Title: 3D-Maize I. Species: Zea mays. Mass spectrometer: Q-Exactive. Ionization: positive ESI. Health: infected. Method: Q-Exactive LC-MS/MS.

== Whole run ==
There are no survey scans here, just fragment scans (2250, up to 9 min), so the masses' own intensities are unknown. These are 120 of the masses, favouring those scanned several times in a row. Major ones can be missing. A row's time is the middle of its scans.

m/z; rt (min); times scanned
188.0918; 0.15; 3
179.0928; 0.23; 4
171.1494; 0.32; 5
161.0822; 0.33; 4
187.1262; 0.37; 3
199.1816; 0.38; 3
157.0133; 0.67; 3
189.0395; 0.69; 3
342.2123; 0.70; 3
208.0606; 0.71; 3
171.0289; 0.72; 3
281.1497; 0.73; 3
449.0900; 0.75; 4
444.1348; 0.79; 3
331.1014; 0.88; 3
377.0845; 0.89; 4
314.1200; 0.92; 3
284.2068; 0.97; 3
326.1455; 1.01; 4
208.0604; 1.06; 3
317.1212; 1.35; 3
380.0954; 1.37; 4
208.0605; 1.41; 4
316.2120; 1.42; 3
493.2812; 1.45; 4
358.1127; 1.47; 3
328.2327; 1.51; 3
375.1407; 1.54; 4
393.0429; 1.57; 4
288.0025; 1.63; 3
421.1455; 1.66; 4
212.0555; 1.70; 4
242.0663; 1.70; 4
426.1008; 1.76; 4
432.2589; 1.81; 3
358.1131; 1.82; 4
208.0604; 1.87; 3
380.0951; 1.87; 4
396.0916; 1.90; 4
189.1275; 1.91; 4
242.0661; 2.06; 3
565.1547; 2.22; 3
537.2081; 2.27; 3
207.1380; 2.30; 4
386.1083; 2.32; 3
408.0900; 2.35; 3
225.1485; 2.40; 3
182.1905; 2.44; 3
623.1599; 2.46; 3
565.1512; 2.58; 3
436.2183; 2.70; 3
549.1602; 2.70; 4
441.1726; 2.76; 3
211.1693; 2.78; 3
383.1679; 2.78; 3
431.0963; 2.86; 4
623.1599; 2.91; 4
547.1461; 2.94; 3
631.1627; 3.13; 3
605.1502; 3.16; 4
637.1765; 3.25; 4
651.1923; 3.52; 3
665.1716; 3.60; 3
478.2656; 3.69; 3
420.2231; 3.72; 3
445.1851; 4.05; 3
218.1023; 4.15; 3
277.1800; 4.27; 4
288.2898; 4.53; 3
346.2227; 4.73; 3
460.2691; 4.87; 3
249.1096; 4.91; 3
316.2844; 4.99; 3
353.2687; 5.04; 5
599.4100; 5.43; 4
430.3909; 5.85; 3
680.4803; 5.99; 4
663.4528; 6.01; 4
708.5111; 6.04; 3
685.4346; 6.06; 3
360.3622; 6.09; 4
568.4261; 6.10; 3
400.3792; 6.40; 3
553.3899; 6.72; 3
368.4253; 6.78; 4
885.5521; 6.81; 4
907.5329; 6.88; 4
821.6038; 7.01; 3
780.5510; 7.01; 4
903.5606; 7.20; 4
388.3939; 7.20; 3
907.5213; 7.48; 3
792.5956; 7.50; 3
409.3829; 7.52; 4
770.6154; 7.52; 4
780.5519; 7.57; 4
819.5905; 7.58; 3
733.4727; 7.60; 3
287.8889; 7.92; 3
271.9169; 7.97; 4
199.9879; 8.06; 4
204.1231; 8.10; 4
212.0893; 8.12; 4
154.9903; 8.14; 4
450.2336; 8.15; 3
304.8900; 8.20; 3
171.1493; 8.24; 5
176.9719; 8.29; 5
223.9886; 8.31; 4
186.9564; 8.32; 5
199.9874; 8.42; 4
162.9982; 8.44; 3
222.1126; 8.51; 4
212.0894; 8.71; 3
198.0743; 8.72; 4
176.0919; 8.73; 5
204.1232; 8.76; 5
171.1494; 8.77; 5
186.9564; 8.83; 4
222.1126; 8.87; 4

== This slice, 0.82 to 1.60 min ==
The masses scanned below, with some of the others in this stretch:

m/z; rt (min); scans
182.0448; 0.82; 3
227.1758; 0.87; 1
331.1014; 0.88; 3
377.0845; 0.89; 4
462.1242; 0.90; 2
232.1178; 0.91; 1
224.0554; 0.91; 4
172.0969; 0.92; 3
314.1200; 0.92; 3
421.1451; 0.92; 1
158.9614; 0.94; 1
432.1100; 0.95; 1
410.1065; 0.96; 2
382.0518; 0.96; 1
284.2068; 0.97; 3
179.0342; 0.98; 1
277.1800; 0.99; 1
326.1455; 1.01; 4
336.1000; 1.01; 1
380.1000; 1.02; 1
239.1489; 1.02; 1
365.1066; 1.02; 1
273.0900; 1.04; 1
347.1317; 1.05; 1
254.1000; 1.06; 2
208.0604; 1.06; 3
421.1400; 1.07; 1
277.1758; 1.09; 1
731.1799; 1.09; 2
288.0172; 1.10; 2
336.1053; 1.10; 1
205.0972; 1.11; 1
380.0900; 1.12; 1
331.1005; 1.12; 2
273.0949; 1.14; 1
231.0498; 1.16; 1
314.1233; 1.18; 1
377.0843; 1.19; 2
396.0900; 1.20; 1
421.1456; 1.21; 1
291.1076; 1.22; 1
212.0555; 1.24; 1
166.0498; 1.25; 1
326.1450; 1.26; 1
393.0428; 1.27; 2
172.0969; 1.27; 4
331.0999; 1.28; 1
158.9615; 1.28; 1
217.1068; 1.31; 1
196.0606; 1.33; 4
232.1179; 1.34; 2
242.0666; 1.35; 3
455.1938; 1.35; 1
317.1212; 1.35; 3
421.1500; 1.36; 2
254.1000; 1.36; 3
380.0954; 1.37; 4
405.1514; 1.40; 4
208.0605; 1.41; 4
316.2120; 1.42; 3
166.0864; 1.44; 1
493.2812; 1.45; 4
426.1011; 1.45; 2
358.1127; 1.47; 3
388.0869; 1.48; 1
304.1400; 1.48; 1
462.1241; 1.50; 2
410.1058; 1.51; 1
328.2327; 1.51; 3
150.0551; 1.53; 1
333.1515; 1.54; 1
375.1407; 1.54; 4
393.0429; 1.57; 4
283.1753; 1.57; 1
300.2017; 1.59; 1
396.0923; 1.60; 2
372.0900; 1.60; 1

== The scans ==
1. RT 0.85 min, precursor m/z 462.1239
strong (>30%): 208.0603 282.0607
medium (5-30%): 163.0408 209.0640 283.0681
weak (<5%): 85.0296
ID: Ion formula probably C18H24NO13+.
Assigned peaks: 282.0607 = C12H12NO7+; 208.0603 = C10H10NO4+

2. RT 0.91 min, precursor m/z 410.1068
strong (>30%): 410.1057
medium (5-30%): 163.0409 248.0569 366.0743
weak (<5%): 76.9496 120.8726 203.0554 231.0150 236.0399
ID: C16H21NNaO10+; most likely C16H21NO10 as [M+Na]+. No structure assigned. This scan alone may not settle the call.
Ranked candidates for C16H21NO10 [M+Na]+: COc1ccc2c(c1OC)OC(OC1OC(CO)C(O)C(O)C1O)C(=O)N2 0.30; something else 0.70
Assigned peaks: 410.1057 = C16H21NNaO10+ (precursor); 248.0569 = C12H10NO5+; 236.0399 = C7H10NO8+; 231.0150 = C8H7O8+; 203.0554 = C8H11O6+

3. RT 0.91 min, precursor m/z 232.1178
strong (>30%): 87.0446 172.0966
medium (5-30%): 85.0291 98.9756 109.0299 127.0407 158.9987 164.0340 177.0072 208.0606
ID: Ion formula probably C10H18NO5+. This scan alone may not settle the call.
Ranked candidates for C10H17NO5 [M+H]+: 2-[acetyl(2-acetyloxyethyl)amino]ethyl acetate, CC(=O)OCCN(CCOC(C)=O)C(C)=O 0.14; something else 0.86
Assigned peaks: 172.0966 = C8H14NO3+ (loss of C2H4O2); 87.0446 = C4H7O2+; 85.0291 = C4H5O2+

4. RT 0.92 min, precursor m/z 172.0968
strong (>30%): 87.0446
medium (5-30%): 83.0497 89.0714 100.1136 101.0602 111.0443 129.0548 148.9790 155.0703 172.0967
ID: Ion formula probably C8H14NO3+.
Assigned peaks: 172.0967 = C8H14NO3+ (precursor); 155.0703 = C8H11O3+ (loss of NH3); 129.0548 = C6H9O3+ (loss of C2H5N); 111.0443 = C6H7O2+ (loss of C2H7NO); 101.0602 = C5H9O2+ (loss of C3H5NO); 87.0446 = C4H7O2+ (loss of C4H7NO); 83.0497 = C5H7O+ (loss of C3H7NO2)

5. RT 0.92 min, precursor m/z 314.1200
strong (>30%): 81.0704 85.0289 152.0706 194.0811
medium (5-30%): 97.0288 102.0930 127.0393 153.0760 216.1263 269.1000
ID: Losses from the precursor: CH3NO to 269.1000. By mass alone: 127.0393 C6H7O3+, 97.0288 C5H5O2+, 85.0289 C4H5O2+, 81.0704 C6H9+.

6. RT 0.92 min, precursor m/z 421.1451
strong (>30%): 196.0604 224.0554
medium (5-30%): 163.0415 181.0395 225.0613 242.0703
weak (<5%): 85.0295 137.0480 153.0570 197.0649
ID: Likely COc1ccc2c(c1OC)OC(OC1OC(CO)C(O)C(O)C1O)C(=O)N2O or a close isomer (C16H21NO11, [M+NH4]+). Likely class: Organooxygen compounds.
Assigned peaks: 242.0703 = C13H10N2O3+•; 224.0554 = C10H10NO5+; 196.0604 = C9H10NO4+

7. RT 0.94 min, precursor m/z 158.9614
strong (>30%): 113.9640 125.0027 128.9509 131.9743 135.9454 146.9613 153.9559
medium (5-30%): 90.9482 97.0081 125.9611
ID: Reads as salt cluster ion.

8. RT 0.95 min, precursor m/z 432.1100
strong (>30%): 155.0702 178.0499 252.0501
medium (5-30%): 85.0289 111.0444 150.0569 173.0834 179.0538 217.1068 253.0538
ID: By mass alone: 111.0444 C6H7O2+, 85.0289 C4H5O2+.

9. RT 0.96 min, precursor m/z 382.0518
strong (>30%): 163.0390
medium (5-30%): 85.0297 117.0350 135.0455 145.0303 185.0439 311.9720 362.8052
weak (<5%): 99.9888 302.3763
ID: Tentative formulas, best first: C15H13FN3O6S+, score 0.09.

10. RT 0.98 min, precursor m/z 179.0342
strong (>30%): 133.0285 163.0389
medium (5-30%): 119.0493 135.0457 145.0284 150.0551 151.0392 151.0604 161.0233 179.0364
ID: C9H7O4+; most likely C9H6O4 as [M+H]+. No structure assigned.

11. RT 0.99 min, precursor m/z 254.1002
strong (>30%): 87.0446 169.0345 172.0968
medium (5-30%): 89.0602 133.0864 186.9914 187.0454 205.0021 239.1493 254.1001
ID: C10H17NNaO5+; most likely C10H17NO5 as [M+Na]+. No structure assigned.
Ranked candidates for C10H17NO5 [M+Na]+: 2-[acetyl(2-acetyloxyethyl)amino]ethyl acetate, CC(=O)OCCN(CCOC(C)=O)C(C)=O 0.45; something else 0.55
Assigned peaks: 254.1001 = C10H17NNaO5+ (precursor); 172.0968 = C8H14NO3+ (loss of C2H3NaO2); 133.0864 = C6H13O3+; 89.0602 = C4H9O2+; 87.0446 = C4H7O2+

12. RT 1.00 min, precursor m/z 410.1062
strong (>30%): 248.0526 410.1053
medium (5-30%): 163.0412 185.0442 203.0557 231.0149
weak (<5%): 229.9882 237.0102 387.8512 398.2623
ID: Ion formula probably C16H21NNaO10+.
Assigned peaks: 410.1053 = C16H21NNaO10+ (precursor); 248.0526 = C10H11NNaO5+; 231.0149 = C8H7O8+; 203.0557 = C8H11O6+; 185.0442 = C8H9O5+

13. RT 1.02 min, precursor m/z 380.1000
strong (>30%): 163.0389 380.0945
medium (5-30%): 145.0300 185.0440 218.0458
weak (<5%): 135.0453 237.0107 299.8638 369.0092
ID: Tentative formulas, best first: C17H19ClN3O5+, score 0.14.

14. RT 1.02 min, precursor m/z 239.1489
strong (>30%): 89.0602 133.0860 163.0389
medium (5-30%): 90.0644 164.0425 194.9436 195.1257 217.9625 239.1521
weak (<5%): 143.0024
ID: Tentatively pentaethylene glycol, OCCOCCOCCOCCOCCO (C10H22O6, [M+H]+).
Ranked candidates for C10H22O6 [M+H]+: pentaethylene glycol, OCCOCCOCCOCCOCCO 0.68; something else 0.32
Assigned peaks: 239.1521 = C10H23O6+ (precursor); 133.0860 = C6H13O3+; 89.0602 = C4H9O2+

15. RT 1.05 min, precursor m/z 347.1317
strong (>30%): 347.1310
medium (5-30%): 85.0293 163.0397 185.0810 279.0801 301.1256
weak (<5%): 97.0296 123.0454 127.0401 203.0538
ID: C13H24NaO9+; most likely C13H24O9 as [M+Na]+. No structure assigned. This scan alone may not settle the call.
Assigned peaks: 347.1310 = C13H24NaO9+ (precursor); 301.1256 = C12H22NaO7+ (loss of CH2O2); 203.0538 = C6H12NaO6+; 185.0810 = C9H13O4+; 163.0397 = C9H7O3+; 127.0401 = C6H7O3+; 85.0293 = C4H5O2+

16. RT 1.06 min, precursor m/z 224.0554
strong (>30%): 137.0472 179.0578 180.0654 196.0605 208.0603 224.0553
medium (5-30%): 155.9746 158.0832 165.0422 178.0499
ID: Ion formula probably C10H10NO5+.
Assigned peaks: 224.0553 = C10H10NO5+ (precursor); 196.0605 = C9H10NO4+ (loss of CO); 180.0654 = C9H10NO3+ (loss of CO2); 179.0578 = C9H9NO3+•; 178.0499 = C9H8NO3+ (loss of CH2O2); 165.0422 = C8H7NO3+•; 137.0472 = C7H7NO2+•

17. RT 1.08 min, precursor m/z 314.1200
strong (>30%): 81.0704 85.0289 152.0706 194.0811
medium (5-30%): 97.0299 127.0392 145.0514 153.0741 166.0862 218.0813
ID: By mass alone: 127.0392 C6H7O3+, 85.0289 C4H5O2+, 81.0704 C6H9+. Tentative formulas, best first: C18H17FNO3+, score 0.13.

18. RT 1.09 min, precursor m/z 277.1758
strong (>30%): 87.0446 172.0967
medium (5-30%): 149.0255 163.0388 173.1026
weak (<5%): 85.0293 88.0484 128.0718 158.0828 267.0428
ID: Ion formula probably C12H25N2O5+.
Assigned peaks: 172.0967 = C8H14NO3+; 87.0446 = C4H7O2+

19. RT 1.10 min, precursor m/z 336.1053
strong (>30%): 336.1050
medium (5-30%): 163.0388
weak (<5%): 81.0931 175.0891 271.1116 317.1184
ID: C14H19NNaO7+; most likely C14H19NO7 as [M+Na]+. No structure assigned. Another ion of the same compound would help confirm this.
Assigned peaks: 336.1050 = C14H19NNaO7+ (precursor); 163.0388 = C9H7O3+

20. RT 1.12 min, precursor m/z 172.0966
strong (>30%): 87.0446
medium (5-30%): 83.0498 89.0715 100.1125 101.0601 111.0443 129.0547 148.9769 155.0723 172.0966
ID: Ion formula probably C8H14NO3+. This scan alone may not settle the call.
Assigned peaks: 172.0966 = C8H14NO3+ (precursor); 129.0547 = C6H9O3+ (loss of C2H5N); 111.0443 = C6H7O2+ (loss of C2H7NO); 101.0601 = C5H9O2+ (loss of C3H5NO); 100.1125 = C6H14N+ (loss of C2O3); 87.0446 = C4H7O2+ (loss of C4H7NO); 83.0498 = C5H7O+ (loss of C3H7NO2)

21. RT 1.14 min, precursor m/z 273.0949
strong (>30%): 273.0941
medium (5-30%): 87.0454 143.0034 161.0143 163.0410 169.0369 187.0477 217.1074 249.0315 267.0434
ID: No confident match or formula.

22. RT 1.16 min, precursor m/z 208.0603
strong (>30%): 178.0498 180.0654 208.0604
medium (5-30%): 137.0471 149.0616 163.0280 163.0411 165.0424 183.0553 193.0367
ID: Ion formula probably C10H10NO4+.
Assigned peaks: 208.0604 = C10H10NO4+ (precursor); 193.0367 = C9H7NO4+•; 180.0654 = C9H10NO3+ (loss of CO); 178.0498 = C9H8NO3+ (loss of CH2O); 165.0424 = C8H7NO3+•; 137.0471 = C7H7NO2+•

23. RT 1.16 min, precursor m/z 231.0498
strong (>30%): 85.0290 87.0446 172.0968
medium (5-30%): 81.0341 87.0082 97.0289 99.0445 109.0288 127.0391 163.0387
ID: Ion formula probably C9H11O7+.
Ranked candidates for C9H14O9 [M+H-2H2O]+: O=C(O)CC(=O)OCC1OC(O)C(O)C(O)C1O 0.43; something else 0.57
Assigned peaks: 127.0391 = C6H7O3+; 109.0288 = C6H5O2+; 99.0445 = C5H7O2+; 97.0289 = C5H5O2+; 87.0446 = C4H7O2+; 87.0082 = C3H3O3+; 85.0290 = C4H5O2+; 81.0341 = C5H5O+

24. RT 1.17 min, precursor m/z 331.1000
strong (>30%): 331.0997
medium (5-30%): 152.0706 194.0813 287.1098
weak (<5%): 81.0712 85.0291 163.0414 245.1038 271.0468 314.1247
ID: Ion formula probably C12H20NaO9+.

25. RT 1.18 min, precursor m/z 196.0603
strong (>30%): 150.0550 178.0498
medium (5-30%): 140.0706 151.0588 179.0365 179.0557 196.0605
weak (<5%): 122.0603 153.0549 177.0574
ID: C9H10NO4+; most likely C9H9NO4 as [M+H]+. No structure assigned. This scan alone may not settle the call.
Assigned peaks: 196.0605 = C9H10NO4+ (precursor); 178.0498 = C9H8NO3+ (loss of H2O); 153.0549 = C8H9O3+ (loss of HNCO); 150.0550 = C8H8NO2+ (loss of CH2O2); 140.0706 = C7H10NO2+ (loss of C2O2); 122.0603 = C7H8NO+ (loss of C2H2O3)

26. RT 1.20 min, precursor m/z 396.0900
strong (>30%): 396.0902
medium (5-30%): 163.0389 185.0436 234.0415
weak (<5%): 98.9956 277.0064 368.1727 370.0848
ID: Composition C15H19NNaO10+; not identified further. This scan alone may not settle the call.

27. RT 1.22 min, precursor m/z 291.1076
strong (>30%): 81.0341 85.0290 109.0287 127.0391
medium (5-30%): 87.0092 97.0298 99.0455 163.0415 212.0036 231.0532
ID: Ion formula probably C12H19O8+. The call may need more than this one scan.
Ranked candidates for C12H20O9 [M+H-H2O]+: CC(C)OC1OC(COC(=O)CC(=O)O)C(O)C(O)C1O (in silico) 0.13; something else 0.87
Assigned peaks: 127.0391 = C6H7O3+; 109.0287 = C6H5O2+; 85.0290 = C4H5O2+; 81.0341 = C5H5O+

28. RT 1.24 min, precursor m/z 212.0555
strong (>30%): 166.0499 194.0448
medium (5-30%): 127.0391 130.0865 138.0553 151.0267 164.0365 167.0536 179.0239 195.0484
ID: [M+H]+ of C9H9NO5, probably DIMBOA, COc1ccc2c(c1)OC(O)C(=O)N2O. Likely class: Benzoxazines. This scan alone may not settle the call.
Ranked candidates for C9H9NO5 [M+H]+: DIMBOA, COc1ccc2c(c1)OC(O)C(=O)N2O 0.74; something else 0.26
Assigned peaks: 194.0448 = C9H8NO4+ (loss of H2O); 166.0499 = C8H8NO3+ (loss of CH2O2); 138.0553 = C7H8NO2+ (loss of C2H2O3); 127.0391 = C6H7O3+ (loss of C3H3NO2)

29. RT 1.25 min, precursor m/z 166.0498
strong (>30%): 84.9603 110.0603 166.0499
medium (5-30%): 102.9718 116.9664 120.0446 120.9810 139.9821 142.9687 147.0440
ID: Reads as metal adduct ion.

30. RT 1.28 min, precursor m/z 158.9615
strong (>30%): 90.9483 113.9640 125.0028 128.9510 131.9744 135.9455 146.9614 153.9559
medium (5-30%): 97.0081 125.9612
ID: Reads as salt cluster ion.

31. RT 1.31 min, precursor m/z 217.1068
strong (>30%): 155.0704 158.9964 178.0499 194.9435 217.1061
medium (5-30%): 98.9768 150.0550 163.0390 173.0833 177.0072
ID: Ion formula probably C10H17O5+. This scan alone may not settle the call. Much of the strong signal is not assigned to this ion.

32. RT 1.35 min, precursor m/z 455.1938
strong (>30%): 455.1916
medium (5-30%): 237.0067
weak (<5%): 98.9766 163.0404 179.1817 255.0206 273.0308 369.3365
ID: Ion formula probably C22H31O10+. This scan alone may not settle the call.

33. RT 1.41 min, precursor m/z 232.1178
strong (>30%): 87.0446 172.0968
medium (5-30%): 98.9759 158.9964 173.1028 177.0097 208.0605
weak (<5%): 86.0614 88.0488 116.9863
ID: Ion formula probably C10H18NO5+. Another ion of the same compound would help confirm this.
Assigned peaks: 172.0968 = C8H14NO3+ (loss of C2H4O2); 87.0446 = C4H7O2+

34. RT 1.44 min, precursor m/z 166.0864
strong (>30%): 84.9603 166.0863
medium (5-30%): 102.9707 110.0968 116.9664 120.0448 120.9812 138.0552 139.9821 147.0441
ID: Composition C9H12NO2+; not identified further.

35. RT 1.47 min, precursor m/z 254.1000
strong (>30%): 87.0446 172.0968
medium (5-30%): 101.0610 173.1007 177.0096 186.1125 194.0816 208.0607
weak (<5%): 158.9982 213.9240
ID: Tentatively 2-[acetyl(2-acetyloxyethyl)amino]ethyl acetate, CC(=O)OCCN(CCOC(C)=O)C(C)=O (C10H17NO5, [M+Na]+). Likely class: Carboxylic acids and derivatives.
Ranked candidates for C10H17NO5 [M+Na]+: 2-[acetyl(2-acetyloxyethyl)amino]ethyl acetate, CC(=O)OCCN(CCOC(C)=O)C(C)=O 0.63; something else 0.37
Assigned peaks: 194.0816 = C10H12NO3+; 186.1125 = C9H16NO3+ (loss of CHNaO2); 172.0968 = C8H14NO3+ (loss of C2H3NaO2); 87.0446 = C4H7O2+

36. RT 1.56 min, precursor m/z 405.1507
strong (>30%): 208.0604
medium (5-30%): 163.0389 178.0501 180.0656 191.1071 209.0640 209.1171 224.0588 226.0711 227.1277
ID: Ion formula probably C16H25N2O10+.
Ranked candidates for C16H21NO10 [M+NH4]+: COc1ccc2c(c1OC)OC(OC1OC(CO)C(O)C(O)C1O)C(=O)N2 0.38; CON1C(=O)C(OC2OC(CO)C(O)C(O)C2O)Oc2cc(CO)ccc21 0.05; something else 0.57
Assigned peaks: 227.1277 = C12H19O4+; 226.0711 = C10H12NO5+; 209.1171 = C12H17O3+; 208.0604 = C10H10NO4+; 191.1071 = C12H15O2+; 180.0656 = C9H10NO3+; 178.0501 = C9H8NO3+; 163.0389 = C9H7O3+

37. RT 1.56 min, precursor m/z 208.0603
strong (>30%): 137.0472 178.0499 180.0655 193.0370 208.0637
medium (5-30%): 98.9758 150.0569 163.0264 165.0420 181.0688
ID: Losses from the precursor: CO to 180.0655, CH2O to 178.0499. Tentative formulas, best first: C10H10NO4+, score 0.94. If C10H10NO4+: assigned ions: 180.0655 C9H10NO3+, 178.0499 C9H8NO3+.

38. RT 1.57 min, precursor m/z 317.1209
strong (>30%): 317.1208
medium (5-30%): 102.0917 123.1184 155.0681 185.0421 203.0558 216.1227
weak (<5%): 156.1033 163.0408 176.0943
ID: C12H22NaO8+; most likely C12H22O8 as [M+Na]+. No structure assigned.

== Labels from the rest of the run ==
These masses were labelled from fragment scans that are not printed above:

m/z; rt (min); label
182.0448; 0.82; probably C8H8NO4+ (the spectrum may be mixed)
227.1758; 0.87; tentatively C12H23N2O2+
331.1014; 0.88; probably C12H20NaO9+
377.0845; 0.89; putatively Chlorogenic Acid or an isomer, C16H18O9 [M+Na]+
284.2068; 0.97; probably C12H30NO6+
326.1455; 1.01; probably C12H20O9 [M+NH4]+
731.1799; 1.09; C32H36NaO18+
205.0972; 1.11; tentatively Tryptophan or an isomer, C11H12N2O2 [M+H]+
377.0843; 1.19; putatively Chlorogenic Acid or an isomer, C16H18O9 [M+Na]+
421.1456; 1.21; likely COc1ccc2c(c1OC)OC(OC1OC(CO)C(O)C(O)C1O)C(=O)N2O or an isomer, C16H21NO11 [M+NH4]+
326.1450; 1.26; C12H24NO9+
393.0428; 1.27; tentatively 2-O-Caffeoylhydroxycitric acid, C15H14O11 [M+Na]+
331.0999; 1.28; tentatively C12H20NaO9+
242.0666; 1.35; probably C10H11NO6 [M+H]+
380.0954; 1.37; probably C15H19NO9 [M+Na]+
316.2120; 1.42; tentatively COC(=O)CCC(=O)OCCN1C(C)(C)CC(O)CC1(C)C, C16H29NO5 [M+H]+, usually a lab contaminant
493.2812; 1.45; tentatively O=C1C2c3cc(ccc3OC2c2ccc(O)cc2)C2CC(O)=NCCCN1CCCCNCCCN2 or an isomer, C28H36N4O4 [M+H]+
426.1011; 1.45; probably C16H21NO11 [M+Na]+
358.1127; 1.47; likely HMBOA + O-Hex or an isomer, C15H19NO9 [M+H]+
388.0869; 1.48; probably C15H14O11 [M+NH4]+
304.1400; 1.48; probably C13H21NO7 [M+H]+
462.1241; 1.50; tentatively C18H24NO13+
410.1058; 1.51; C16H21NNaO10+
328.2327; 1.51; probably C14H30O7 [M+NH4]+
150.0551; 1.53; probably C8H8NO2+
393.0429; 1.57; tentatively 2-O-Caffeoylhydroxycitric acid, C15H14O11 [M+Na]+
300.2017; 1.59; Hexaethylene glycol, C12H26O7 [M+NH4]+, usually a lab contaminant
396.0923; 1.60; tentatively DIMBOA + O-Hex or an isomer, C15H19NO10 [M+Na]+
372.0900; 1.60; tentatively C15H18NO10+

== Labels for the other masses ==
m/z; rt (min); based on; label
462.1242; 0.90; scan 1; tentatively C18H24NO13+
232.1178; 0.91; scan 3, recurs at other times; tentatively C10H18NO5+ (perhaps background, or a peak's tail)
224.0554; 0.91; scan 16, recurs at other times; tentatively C10H10NO5+ (perhaps background, or a peak's tail)
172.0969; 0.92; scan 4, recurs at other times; tentatively C8H14NO3+ (perhaps background, or a peak's tail)
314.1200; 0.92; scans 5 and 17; not assigned
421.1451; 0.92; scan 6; likely COc1ccc2c(c1OC)OC(OC1OC(CO)C(O)C(O)C1O)C(=O)N2O or an isomer, C16H21NO11 [M+NH4]+
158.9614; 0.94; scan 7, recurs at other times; probably a salt cluster ion (perhaps background, or a peak's tail)
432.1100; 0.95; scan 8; not assigned
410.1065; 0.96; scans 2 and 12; probably C16H21NO10 [M+Na]+
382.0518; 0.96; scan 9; not assigned
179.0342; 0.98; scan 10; probably C9H6O4 [M+H]+
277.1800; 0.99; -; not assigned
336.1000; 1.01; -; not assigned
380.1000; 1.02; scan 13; not assigned
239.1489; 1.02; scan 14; tentatively pentaethylene glycol, C10H22O6 [M+H]+, usually a lab contaminant
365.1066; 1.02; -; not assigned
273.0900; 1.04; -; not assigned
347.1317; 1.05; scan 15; probably C13H24O9 [M+Na]+
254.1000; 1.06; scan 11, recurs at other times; probably C10H17NO5 [M+Na]+ (perhaps background, or a peak's tail)
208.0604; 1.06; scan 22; tentatively C10H10NO4+
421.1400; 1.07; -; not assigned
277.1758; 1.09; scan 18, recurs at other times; tentatively C12H25N2O5+ (perhaps background, or a peak's tail)
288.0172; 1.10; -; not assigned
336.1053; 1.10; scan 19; probably C14H19NO7 [M+Na]+
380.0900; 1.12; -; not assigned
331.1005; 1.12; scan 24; tentatively C12H20NaO9+
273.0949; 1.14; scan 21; not assigned
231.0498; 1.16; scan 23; tentatively C9H11O7+
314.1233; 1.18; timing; probably [M+H]+ of the molecule that gives 336.1053 (C14H19NO7)
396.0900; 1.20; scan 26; probably C15H19NNaO10+
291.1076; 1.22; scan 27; tentatively C12H19O8+
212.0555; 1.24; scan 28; likely DIMBOA, C9H9NO5 [M+H]+
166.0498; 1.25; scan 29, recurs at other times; probably a metal adduct ion (perhaps background, or a peak's tail)
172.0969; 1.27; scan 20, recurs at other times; tentatively C8H14NO3+ (perhaps background, or a peak's tail)
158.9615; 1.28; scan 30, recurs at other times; probably a salt cluster ion (perhaps background, or a peak's tail)
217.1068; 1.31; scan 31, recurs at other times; tentatively C10H17O5+ (the spectrum may be mixed) (perhaps background, or a peak's tail)
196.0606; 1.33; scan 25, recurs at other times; probably C9H9NO4 [M+H]+ (perhaps background, or a peak's tail)
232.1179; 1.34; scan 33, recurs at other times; tentatively C10H18NO5+ (perhaps background, or a peak's tail)
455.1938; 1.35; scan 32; tentatively C22H31O10+
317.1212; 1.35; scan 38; probably C12H22O8 [M+Na]+
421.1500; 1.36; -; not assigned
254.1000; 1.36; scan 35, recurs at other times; tentatively 2-[acetyl(2-acetyloxyethyl)amino]ethyl acetate, C10H17NO5 [M+Na]+, usually a lab contaminant (perhaps background, or a peak's tail)
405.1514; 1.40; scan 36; tentatively C16H25N2O10+
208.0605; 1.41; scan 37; not assigned
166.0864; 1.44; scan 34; probably C9H12NO2+
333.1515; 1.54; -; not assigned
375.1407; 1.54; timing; probably [M+NH4]+ of the molecule that gives 358.1127 (likely HMBOA + O-Hex or an isomer)
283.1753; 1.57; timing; probably [M+H]+ of the molecule that gives 300.2017 (Hexaethylene glycol), usually a lab contaminant

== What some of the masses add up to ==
- At 1.10 min, 2 masses probably come from one molecule, C14H19NO7: 336.1053 [M+Na]+ and 314.1233 [M+H]+.
- At 1.47 min, 2 masses probably come from one molecule, likely HMBOA + O-Hex or an isomer (C15H19NO9): 358.1127 [M+H]+ and 375.1407 [M+NH4]+.
- At 1.59 min, 2 masses probably come from one molecule, Hexaethylene glycol (C12H26O7), usually a lab contaminant: 300.2017 [M+NH4]+ and 283.1753 [M+H]+.